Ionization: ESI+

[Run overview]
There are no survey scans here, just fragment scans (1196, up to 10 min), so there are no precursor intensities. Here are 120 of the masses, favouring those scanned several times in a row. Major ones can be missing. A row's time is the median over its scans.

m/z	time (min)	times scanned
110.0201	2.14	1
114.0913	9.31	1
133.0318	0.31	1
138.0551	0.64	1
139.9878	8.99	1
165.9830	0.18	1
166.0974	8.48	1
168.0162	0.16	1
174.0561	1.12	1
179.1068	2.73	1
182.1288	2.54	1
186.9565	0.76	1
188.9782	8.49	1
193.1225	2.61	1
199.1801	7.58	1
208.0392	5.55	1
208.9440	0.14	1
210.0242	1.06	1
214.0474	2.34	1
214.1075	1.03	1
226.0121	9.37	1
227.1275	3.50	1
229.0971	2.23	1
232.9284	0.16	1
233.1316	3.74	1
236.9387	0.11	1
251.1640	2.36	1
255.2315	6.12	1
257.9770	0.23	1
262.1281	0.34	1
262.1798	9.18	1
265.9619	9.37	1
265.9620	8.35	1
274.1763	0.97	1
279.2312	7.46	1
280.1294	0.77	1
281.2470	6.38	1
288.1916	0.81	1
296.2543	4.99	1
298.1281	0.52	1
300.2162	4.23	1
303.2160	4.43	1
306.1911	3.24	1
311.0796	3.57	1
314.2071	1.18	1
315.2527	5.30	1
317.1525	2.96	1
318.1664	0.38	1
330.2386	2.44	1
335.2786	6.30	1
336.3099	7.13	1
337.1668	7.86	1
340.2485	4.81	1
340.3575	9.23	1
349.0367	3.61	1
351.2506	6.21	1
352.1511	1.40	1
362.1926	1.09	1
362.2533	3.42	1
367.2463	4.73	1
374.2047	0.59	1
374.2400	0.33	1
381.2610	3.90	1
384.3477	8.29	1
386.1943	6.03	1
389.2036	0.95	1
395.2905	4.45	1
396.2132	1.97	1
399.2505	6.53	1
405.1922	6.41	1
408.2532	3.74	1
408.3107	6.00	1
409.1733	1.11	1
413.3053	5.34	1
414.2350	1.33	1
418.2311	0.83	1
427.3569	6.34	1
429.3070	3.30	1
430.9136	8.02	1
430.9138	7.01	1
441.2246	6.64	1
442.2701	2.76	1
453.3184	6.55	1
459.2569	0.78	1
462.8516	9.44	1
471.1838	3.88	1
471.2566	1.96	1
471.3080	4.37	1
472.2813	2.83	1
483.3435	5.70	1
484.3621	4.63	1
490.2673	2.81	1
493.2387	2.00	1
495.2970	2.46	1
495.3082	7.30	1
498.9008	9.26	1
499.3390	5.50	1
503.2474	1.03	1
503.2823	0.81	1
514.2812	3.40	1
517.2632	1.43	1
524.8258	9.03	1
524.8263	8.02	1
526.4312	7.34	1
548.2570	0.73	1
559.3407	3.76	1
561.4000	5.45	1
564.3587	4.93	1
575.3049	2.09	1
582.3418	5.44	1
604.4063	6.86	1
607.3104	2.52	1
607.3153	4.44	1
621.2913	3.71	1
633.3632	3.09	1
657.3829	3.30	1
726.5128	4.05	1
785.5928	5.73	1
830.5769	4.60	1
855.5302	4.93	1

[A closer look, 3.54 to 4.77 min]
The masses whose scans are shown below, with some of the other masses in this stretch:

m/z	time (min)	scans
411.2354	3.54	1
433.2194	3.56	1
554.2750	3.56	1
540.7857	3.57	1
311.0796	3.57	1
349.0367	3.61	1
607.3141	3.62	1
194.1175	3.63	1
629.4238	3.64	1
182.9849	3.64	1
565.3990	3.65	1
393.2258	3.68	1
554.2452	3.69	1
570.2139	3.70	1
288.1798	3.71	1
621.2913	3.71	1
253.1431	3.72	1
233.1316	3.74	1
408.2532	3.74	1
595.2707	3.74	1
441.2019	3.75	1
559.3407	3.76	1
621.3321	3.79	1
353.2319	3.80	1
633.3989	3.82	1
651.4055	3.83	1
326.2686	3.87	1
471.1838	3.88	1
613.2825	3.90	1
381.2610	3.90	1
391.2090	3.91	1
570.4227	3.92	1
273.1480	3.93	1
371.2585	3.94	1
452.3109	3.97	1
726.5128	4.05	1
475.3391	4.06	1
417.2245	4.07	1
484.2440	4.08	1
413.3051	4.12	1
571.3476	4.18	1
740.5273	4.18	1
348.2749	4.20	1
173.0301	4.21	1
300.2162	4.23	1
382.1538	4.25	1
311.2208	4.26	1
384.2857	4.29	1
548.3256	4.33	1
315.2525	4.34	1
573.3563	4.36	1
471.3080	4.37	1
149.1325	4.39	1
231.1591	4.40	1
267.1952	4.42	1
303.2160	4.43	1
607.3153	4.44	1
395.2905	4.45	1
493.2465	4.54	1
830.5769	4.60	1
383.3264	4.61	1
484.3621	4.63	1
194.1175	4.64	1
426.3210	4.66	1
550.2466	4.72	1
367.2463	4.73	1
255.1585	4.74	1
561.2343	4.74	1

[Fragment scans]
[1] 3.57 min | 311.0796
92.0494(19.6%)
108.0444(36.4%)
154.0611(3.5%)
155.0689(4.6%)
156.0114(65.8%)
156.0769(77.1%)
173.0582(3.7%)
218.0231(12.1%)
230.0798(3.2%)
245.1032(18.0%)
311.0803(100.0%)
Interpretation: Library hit: Sulfadimethoxine; C12H14N4O4S; [M+H]+; COc1cc(NS(=O)(=O)c2ccc(N)cc2)nc(OC)n1. Ambiguous: Sulfadoxine (COc1ncnc(NS(=O)(=O)c2ccc(N)cc2)c1OC) fits too. Compound class: Benzenoids > Benzene and substituted derivatives.
Peak formulas, by exact mass:
  92.0494 C6H6N+
  108.0444 C6H6NO+
  154.0611 C6H8N3O2+
  156.0114 C6H6NO2S+
  156.0769 C6H10N3O2+
  218.0231 C6H8N3O4S+ loss of C6H7N
  245.1032 C12H13N4O2+ loss of H2O2S
  311.0803 C12H15N4O4S+ precursor

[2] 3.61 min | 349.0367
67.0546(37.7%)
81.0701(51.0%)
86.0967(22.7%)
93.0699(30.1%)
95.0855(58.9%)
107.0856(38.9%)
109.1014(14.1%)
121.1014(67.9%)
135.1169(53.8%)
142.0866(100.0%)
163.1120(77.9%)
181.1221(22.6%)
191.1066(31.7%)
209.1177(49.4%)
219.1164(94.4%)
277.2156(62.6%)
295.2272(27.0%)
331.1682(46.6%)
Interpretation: Elutes with scan 1, and the two masses fit one molecule, C12H14N4O4S, as [M+H]+ there and [M+K]+ here. That would make the ion C12H14KN4O4S+.

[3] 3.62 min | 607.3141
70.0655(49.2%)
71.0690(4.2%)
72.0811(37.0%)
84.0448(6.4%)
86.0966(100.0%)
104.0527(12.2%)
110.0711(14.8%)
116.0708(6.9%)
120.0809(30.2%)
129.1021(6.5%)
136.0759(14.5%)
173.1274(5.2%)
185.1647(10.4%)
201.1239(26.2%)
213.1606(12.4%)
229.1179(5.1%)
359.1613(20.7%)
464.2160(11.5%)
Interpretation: Likely formula C33H42N4O7 ([M+H]+, ion C33H43N4O7+). (p = 0.81). Likely class: Tetrapyrroles and derivatives. A better scan would help confirm this.
Peak formulas, by exact mass:
  70.0655 C4H8N+
  72.0811 C4H10N+
  84.0448 C4H6NO+
  86.0966 C5H12N+
  110.0711 C5H8N3+
  116.0708 C5H10NO2+
  120.0809 C8H10N+
  129.1021 C6H13N2O+
  136.0759 C8H10NO+
  185.1647 C10H21N2O+
  201.1239 C9H17N2O3+
  213.1606 C11H21N2O2+
  229.1179 C10H17N2O4+
  359.1613 C19H23N2O5+
  464.2160 C26H30N3O5+

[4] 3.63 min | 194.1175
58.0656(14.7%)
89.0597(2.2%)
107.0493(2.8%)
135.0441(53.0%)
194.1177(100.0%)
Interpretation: Tentatively (4-carboxyphenyl)methyl-trimethylazanium, C[N+](C)(C)Cc1ccc(C(=O)O)cc1 (C11H16NO2, [M]+). (p = 0.58).
Peak formulas, by exact mass:
  58.0656 C3H8N+
  107.0493 C7H7O+ loss of C4H9NO
  135.0441 C8H7O2+ loss of C3H9N
  194.1177 C11H16NO2+ precursor
Ranked candidates for C11H16NO2 [M]+:
  0.58 (4-carboxyphenyl)methyl-trimethylazanium, C[N+](C)(C)Cc1ccc(C(=O)O)cc1
  0.06 (3-carboxyphenyl)methyl-trimethylazanium, C[N+](C)(C)Cc1cccc(C(=O)O)c1
  0.36 not listed

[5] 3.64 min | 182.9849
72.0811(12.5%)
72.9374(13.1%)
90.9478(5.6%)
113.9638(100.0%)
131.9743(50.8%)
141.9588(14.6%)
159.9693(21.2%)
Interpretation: Likely inorganic or metal-containing ion. (p = 0.80)

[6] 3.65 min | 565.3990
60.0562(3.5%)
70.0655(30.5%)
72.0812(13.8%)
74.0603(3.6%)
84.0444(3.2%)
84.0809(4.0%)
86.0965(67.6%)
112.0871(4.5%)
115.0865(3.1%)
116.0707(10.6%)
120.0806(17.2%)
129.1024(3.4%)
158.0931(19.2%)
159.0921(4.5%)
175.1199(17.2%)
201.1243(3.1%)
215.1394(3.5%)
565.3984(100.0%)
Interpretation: [M+H]+ of C30H52N4O6; a weak lead is Arg-CA, CC(CCC(=O)NC(CCCNC(=N)N)C(=O)O)C1CCC2C3C(O)CC4CC(O)CCC4(C)C3CC(O)C12C or something close to it. (p = 0.55). Likely class: Steroids and steroid derivatives. A better scan would help confirm this.
Peak formulas, by exact mass:
  70.0655 C4H8N+
  72.0812 C4H10N+
  74.0603 C3H8NO+
  84.0444 C4H6NO+
  84.0809 C5H10N+
  86.0965 C5H12N+
  112.0871 C5H10N3+
  115.0865 C5H11N2O+
  116.0707 C5H10NO2+
  120.0806 C8H10N+
  129.1024 C6H13N2O+
  158.0931 C6H12N3O2+
  159.0921 C10H11N2+
  175.1199 C6H15N4O2+
  201.1243 C9H17N2O3+
  215.1394 C10H19N2O3+
  565.3984 C30H53N4O6+ precursor

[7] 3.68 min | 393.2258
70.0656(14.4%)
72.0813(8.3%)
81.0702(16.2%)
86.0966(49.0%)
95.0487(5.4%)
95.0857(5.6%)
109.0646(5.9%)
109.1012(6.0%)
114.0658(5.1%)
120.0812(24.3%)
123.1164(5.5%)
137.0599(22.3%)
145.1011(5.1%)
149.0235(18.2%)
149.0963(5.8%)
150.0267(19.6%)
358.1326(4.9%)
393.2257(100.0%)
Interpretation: Small ions: 149.0963 C10H13O+, 145.1011 C11H13+, 123.1164 C9H15+, 120.0812 C8H10N+, 114.0658 C4H8N3O+, 109.1012 C8H13+, 95.0857 C7H11+, 86.0966 C5H12N+, 81.0702 C6H9+, 72.0813 C4H10N+, 70.0656 C4H8N+. Possible markers: 120.0812 (phenylalanine immonium), 86.0966 (leucine or isoleucine immonium), 70.0656 (proline immonium).

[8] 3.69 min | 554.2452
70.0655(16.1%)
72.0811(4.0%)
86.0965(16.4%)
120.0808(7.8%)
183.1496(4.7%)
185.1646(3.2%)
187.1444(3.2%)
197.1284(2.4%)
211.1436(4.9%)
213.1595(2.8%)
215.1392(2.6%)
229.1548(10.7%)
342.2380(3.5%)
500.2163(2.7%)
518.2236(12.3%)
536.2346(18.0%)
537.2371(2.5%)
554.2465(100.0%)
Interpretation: Mass differences fit H2O to 536.2346, 2 H2O to 518.2236. Small ions: 120.0808 C8H10N+, 86.0965 C5H12N+, 72.0811 C4H10N+, 70.0655 C4H8N+. Possible markers: 120.0808 (phenylalanine immonium), 86.0965 (leucine or isoleucine immonium), 70.0655 (proline immonium).

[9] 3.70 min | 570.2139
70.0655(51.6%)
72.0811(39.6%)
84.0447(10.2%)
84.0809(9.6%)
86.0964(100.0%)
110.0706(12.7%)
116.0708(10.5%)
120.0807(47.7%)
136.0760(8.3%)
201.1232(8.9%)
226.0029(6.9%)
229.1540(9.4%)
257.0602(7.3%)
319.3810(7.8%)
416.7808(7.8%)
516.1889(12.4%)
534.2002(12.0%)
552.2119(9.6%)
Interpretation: Small ions: 136.0760 C8H10NO+, 120.0807 C8H10N+, 116.0708 C5H10NO2+, 110.0706 C5H8N3+, 86.0964 C5H12N+, 84.0809 C5H10N+, 84.0447 C4H6NO+, 72.0811 C4H10N+, 70.0655 C4H8N+. Possible markers: 120.0807 (phenylalanine immonium), 86.0964 (leucine or isoleucine immonium), 70.0655 (proline immonium).

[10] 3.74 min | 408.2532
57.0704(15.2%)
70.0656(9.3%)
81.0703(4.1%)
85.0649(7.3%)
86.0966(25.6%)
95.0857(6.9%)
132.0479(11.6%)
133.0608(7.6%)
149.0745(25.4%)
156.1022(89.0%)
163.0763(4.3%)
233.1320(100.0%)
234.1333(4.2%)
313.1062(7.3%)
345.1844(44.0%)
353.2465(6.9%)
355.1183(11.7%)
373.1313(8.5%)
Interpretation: Ranked ion formulas (unconfirmed): C26H34NO3+ 0.72. Under C26H34NO3+: fragment formulas: 353.2465 C24H33O2+, 345.1844 C24H25O2+, 233.1320 C18H17+, 163.0763 C10H11O2+, 156.1022 C8H14NO2+, 95.0857 C7H11+, 86.0966 C5H12N+, 85.0649 C5H9O+, 81.0703 C6H9+, 70.0656 C4H8N+, 57.0704 C4H9+.

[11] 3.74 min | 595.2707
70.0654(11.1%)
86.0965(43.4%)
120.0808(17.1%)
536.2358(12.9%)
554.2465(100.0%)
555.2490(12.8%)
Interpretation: Small ions: 120.0808 C8H10N+, 86.0965 C5H12N+, 70.0654 C4H8N+. Possible markers: 120.0808 (phenylalanine immonium), 86.0965 (leucine or isoleucine immonium).

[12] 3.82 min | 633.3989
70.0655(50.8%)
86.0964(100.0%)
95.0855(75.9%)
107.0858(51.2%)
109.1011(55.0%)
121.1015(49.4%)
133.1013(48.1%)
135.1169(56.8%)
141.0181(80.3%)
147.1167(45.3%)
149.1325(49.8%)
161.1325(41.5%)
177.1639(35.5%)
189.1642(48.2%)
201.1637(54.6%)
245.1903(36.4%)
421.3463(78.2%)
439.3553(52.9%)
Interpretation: Small ions: 161.1325 C12H17+, 149.1325 C11H17+, 147.1167 C11H15+, 135.1169 C10H15+, 133.1013 C10H13+, 121.1015 C9H13+, 109.1011 C8H13+, 107.0858 C8H11+, 95.0855 C7H11+, 86.0964 C5H12N+, 70.0655 C4H8N+. Possible markers: 86.0964 (leucine or isoleucine immonium), 70.0655 (proline immonium).

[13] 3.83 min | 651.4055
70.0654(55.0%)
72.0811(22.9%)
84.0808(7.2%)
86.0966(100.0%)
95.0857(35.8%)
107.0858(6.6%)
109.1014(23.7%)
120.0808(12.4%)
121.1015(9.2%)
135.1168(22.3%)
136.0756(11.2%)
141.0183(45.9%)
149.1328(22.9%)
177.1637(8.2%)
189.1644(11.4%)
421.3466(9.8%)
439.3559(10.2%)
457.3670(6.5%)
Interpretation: Small ions: 149.1328 C11H17+, 135.1168 C10H15+, 121.1015 C9H13+, 120.0808 C8H10N+, 109.1014 C8H13+, 107.0858 C8H11+, 95.0857 C7H11+, 86.0966 C5H12N+, 84.0808 C5H10N+, 72.0811 C4H10N+, 70.0654 C4H8N+. Possible markers: 86.0966 (leucine or isoleucine immonium), 70.0654 (proline immonium).

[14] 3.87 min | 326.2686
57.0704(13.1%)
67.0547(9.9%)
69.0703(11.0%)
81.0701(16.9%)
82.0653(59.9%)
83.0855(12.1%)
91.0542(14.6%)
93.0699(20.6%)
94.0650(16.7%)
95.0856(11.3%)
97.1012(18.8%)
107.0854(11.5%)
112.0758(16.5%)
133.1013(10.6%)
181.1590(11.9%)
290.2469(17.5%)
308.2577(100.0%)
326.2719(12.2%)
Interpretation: Ion formula C19H36NO3+; adduct and structure open. (p = 0.99).
Peak formulas, by exact mass:
  57.0704 C4H9+
  67.0547 C5H7+
  69.0703 C5H9+
  81.0701 C6H9+
  82.0653 C5H8N+
  83.0855 C6H11+
  91.0542 C7H7+
  93.0699 C7H9+
  94.0650 C6H8N+
  95.0856 C7H11+
  97.1012 C7H13+
  107.0854 C8H11+
  112.0758 C6H10NO+
  133.1013 C10H13+
  181.1590 C12H21O+
  290.2469 C19H32NO+ loss of 2 H2O
  308.2577 C19H34NO2+ loss of H2O
  326.2719 C19H36NO3+ precursor

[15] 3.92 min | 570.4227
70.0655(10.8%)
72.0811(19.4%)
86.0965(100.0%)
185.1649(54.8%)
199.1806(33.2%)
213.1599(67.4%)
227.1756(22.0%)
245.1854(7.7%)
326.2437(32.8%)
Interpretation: Likely formula C29H55N5O6 ([M+H]+, ion C29H56N5O6+). (p = 0.99).
Peak formulas, by exact mass:
  70.0655 C4H8N+
  72.0811 C4H10N+
  86.0965 C5H12N+
  185.1649 C10H21N2O+
  199.1806 C11H23N2O+
  213.1599 C11H21N2O2+
  227.1756 C12H23N2O2+
  245.1854 C12H25N2O3+
  326.2437 C17H32N3O3+

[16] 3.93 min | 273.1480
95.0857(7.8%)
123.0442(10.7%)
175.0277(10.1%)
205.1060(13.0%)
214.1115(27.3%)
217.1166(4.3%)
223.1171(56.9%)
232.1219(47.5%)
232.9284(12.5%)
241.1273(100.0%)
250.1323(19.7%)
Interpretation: Small ions: 123.0442 C7H7O2+, 95.0857 C7H11+.

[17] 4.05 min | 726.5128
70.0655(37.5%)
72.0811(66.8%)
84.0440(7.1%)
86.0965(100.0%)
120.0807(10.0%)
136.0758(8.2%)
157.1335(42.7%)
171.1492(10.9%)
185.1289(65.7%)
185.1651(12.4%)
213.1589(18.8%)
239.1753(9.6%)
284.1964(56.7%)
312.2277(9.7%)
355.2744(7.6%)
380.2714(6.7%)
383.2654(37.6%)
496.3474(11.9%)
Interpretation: Likely formula C36H67N7O8 ([M+H]+, ion C36H68N7O8+). (p = 0.96). Likely class: Carboxylic acids and derivatives.
Peak formulas, by exact mass:
  70.0655 C4H8N+
  72.0811 C4H10N+
  84.0440 C4H6NO+
  86.0965 C5H12N+
  120.0807 C8H10N+
  136.0758 C8H10NO+
  157.1335 C8H17N2O+
  171.1492 C9H19N2O+
  185.1289 C9H17N2O2+
  185.1651 C10H21N2O+
  239.1753 C13H23N2O2+
  284.1964 C14H26N3O3+
  312.2277 C16H30N3O3+
  355.2744 C23H35N2O+

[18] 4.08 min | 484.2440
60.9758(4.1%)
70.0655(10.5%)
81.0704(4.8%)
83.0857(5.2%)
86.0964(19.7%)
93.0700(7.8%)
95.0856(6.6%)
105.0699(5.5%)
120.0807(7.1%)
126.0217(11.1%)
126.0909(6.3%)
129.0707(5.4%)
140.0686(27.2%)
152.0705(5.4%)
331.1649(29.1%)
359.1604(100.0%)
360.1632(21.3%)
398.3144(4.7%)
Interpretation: Ion formula C26H34N3O6+; adduct and structure open. (p = 0.98). Likely class: Tetrapyrroles and derivatives.
Peak formulas, by exact mass:
  70.0655 C4H8N+
  81.0704 C6H9+
  83.0857 C6H11+
  86.0964 C5H12N+
  93.0700 C7H9+
  95.0856 C7H11+
  105.0699 C8H9+
  120.0807 C8H10N+
  126.0909 C7H12NO+
  129.0707 C10H9+
  152.0705 C8H10NO2+
  331.1649 C18H23N2O4+
  359.1604 C19H23N2O5+

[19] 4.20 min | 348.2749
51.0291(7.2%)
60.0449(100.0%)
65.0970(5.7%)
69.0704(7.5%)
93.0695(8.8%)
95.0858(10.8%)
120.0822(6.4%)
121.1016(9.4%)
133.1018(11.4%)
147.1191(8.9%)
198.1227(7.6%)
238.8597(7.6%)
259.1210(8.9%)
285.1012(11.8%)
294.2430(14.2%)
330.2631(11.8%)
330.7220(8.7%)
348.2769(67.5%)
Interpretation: Best ion formula, uncertain: C18H38NO5+. (p = 0.74).
Peak formulas, by exact mass:
  60.0449 C2H6NO+
  69.0704 C5H9+
  93.0695 C7H9+
  95.0858 C7H11+
  121.1016 C9H13+
  133.1018 C10H13+
  294.2430 C18H32NO2+ loss of 3 H2O
  330.2631 C18H36NO4+ loss of H2O
  348.2769 C18H38NO5+ precursor
Ranked candidates for C18H37NO5 [M+H]+:
  0.29 OCCCCCCCCCCCCC(O)C1NC(CO)C(O)C1O
  0.07 OCCCCC(O)CCCCCCCCC1NC(CO)C(O)C1O
  0.06 17-aminooctadec-14-ene-1,1,1,16,18-pentol, NC(CO)C(O)C=CCCCCCCCCCCCCC(O)(O)O
  0.04 Broussonetine M, OCCCC(O)CCCCCCCCCC1NC(CO)C(O)C1O
  0.54 not listed

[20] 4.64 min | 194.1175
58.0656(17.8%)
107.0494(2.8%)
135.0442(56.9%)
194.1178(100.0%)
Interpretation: Tentatively (4-carboxyphenyl)methyl-trimethylazanium, C[N+](C)(C)Cc1ccc(C(=O)O)cc1 (C11H16NO2, [M]+). (p = 0.58).
Peak formulas, by exact mass:
  58.0656 C3H8N+
  107.0494 C7H7O+ loss of C4H9NO
  135.0442 C8H7O2+ loss of C3H9N
  194.1178 C11H16NO2+ precursor
Ranked candidates for C11H16NO2 [M]+:
  0.58 (4-carboxyphenyl)methyl-trimethylazanium, C[N+](C)(C)Cc1ccc(C(=O)O)cc1
  0.06 (3-carboxyphenyl)methyl-trimethylazanium, C[N+](C)(C)Cc1cccc(C(=O)O)c1
  0.36 not listed

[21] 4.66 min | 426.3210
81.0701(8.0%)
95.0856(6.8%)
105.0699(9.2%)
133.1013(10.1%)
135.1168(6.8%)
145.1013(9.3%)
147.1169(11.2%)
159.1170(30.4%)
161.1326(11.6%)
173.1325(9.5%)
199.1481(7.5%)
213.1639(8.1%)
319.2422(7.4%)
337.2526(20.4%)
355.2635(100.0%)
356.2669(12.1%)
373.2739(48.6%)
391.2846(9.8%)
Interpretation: [M+NH4]+ of C24H40O5, probably Muricholic acid, CC(CCC(=O)O)C1CCC2C3C(O)C(O)C4CC(O)CCC4(C)C3CCC12C. (p = 0.73). Likely class: Steroids and steroid derivatives.
Peak formulas, by exact mass:
  81.0701 C6H9+
  95.0856 C7H11+
  105.0699 C8H9+
  133.1013 C10H13+
  135.1168 C10H15+
  145.1013 C11H13+
  147.1169 C11H15+
  159.1170 C12H15+
  161.1326 C12H17+
  173.1325 C13H17+
  199.1481 C15H19+
  213.1639 C16H21+
  337.2526 C24H33O+
  355.2635 C24H35O2+
  373.2739 C24H37O3+ loss of 2 H2O + NH3
  391.2846 C24H39O4+ loss of H2O + NH3
Ranked candidates for C24H40O5 [M+NH4]+:
  0.73 Muricholic acid, CC(CCC(=O)O)C1CCC2C3C(O)C(O)C4CC(O)CCC4(C)C3CCC12C
  0.05 CC(CCC(=O)O)C1CCC2C3C(O)CC4CC(O)CCC4(C)C3C(O)CC12C
  0.22 not listed

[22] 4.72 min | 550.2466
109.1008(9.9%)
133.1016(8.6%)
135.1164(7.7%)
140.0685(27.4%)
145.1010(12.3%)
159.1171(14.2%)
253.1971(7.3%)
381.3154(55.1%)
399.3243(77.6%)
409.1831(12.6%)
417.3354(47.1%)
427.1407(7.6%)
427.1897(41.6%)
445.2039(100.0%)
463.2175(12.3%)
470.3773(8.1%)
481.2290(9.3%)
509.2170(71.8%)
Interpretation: Small ions: 159.1171 C12H15+, 145.1010 C11H13+, 135.1164 C10H15+, 133.1016 C10H13+, 109.1008 C8H13+.

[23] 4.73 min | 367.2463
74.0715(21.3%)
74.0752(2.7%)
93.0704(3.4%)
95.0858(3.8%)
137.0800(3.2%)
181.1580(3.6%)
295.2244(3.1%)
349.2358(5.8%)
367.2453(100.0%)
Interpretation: Ranked ion formulas (unconfirmed): C17H31N6O3+ 0.35; C20H32N4NaO+ 0.09. Mass differences fit H2O to 349.2358. Small ions: 95.0858 C7H11+, 93.0704 C7H9+, 74.0715 C2H8N3+.

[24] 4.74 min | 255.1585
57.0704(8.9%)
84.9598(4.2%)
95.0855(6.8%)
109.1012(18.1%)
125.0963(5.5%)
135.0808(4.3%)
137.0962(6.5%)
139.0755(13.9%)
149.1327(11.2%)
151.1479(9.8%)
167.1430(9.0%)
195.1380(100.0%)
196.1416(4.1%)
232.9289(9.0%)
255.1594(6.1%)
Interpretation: Likely formula C14H22O4 ([M+H]+, ion C14H23O4+). (p = 0.90).
Peak formulas, by exact mass:
  57.0704 C4H9+
  95.0855 C7H11+
  109.1012 C8H13+
  125.0963 C8H13O+
  135.0808 C9H11O+
  137.0962 C9H13O+
  139.0755 C8H11O2+
  149.1327 C11H17+
  151.1479 C11H19+
  167.1430 C11H19O+ loss of C3H4O3
  195.1380 C12H19O2+ loss of C2H4O2
  255.1594 C14H23O4+ precursor

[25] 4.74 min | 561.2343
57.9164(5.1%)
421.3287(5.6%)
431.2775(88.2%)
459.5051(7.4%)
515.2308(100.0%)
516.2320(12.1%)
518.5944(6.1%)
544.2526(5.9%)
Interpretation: Ranked ion formulas (unconfirmed): C30H41O6S2+ 0.15. Mass differences fit CH2O2 to 515.2308.

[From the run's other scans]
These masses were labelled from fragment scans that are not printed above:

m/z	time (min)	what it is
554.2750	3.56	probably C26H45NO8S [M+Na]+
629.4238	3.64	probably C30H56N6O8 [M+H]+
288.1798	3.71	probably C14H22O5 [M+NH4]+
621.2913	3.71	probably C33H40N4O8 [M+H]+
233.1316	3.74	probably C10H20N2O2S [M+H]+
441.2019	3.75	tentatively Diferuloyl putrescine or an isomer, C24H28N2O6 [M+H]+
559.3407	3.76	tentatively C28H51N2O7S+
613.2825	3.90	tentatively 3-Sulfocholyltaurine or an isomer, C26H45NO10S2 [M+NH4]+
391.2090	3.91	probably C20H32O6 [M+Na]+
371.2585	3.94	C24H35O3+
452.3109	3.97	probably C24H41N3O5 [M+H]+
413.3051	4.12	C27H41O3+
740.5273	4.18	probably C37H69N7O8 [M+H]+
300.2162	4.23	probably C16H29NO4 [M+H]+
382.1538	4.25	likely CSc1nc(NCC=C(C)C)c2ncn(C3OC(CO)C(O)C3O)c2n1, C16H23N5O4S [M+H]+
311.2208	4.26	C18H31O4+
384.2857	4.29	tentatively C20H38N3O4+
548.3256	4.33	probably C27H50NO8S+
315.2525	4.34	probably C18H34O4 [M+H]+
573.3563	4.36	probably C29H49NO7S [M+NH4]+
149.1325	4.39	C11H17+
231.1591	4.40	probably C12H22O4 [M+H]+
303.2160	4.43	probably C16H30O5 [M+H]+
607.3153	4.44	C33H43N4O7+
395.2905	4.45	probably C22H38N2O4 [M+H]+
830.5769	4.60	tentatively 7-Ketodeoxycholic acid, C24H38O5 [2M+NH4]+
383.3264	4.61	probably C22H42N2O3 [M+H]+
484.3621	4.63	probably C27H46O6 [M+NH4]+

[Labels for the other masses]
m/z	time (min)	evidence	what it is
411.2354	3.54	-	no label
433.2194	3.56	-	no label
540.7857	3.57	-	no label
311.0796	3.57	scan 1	putatively Sulfadimethoxine or an isomer, C12H14N4O4S [M+H]+, often an added standard
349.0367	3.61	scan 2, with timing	probably [M+K]+ of the molecule that gives 311.0796 (putatively Sulfadimethoxine or an isomer), often an added standard
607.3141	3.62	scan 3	probably C33H42N4O7 [M+H]+
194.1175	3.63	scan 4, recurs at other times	tentatively (4-carboxyphenyl)methyl-trimethylazanium, C11H16NO2 [M]+, usually a lab contaminant (perhaps background, or a peak's tail)
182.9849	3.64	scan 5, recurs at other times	probably an inorganic or metal-containing ion (perhaps background, or a peak's tail)
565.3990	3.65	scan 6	tentatively Arg-CA or an isomer, C30H52N4O6 [M+H]+
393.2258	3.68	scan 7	no label
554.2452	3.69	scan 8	no label
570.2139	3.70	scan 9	no label
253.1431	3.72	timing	probably [M+H-H2O]+ of the molecule that gives 288.1798 (C14H22O5)
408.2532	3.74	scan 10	no label
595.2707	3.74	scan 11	no label
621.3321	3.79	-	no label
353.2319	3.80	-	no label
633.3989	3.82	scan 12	no label
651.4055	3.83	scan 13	no label
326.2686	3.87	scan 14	C19H36NO3+
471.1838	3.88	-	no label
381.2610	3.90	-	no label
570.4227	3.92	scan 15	probably C29H55N5O6 [M+H]+
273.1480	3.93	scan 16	no label
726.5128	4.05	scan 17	probably C36H67N7O8 [M+H]+
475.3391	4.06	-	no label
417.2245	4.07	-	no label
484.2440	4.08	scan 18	C26H34N3O6+
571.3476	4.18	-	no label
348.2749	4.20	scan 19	tentatively C18H38NO5+
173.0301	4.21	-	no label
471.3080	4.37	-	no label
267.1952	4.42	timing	probably [M+H-2H2O]+ of the molecule that gives 303.2160 (C16H30O5)
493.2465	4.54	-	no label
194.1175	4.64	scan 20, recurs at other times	tentatively (4-carboxyphenyl)methyl-trimethylazanium, C11H16NO2 [M]+, usually a lab contaminant (perhaps background, or a peak's tail)
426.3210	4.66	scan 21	likely Muricholic acid, C24H40O5 [M+NH4]+
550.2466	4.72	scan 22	no label
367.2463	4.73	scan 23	no label
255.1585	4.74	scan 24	probably C14H22O4 [M+H]+
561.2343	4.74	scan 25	no label

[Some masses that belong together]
- At 3.57 min, 2 masses probably come from one molecule, putatively Sulfadimethoxine or an isomer (C12H14N4O4S), often an added standard: 311.0796 [M+H]+ and 349.0367 [M+K]+.
- At 3.71 min, 2 masses probably come from one molecule, C14H22O5: 288.1798 [M+NH4]+ and 253.1431 [M+H-H2O]+.
- At 4.43 min, 2 masses probably come from one molecule, C16H30O5: 303.2160 [M+H]+ and 267.1952 [M+H-2H2O]+.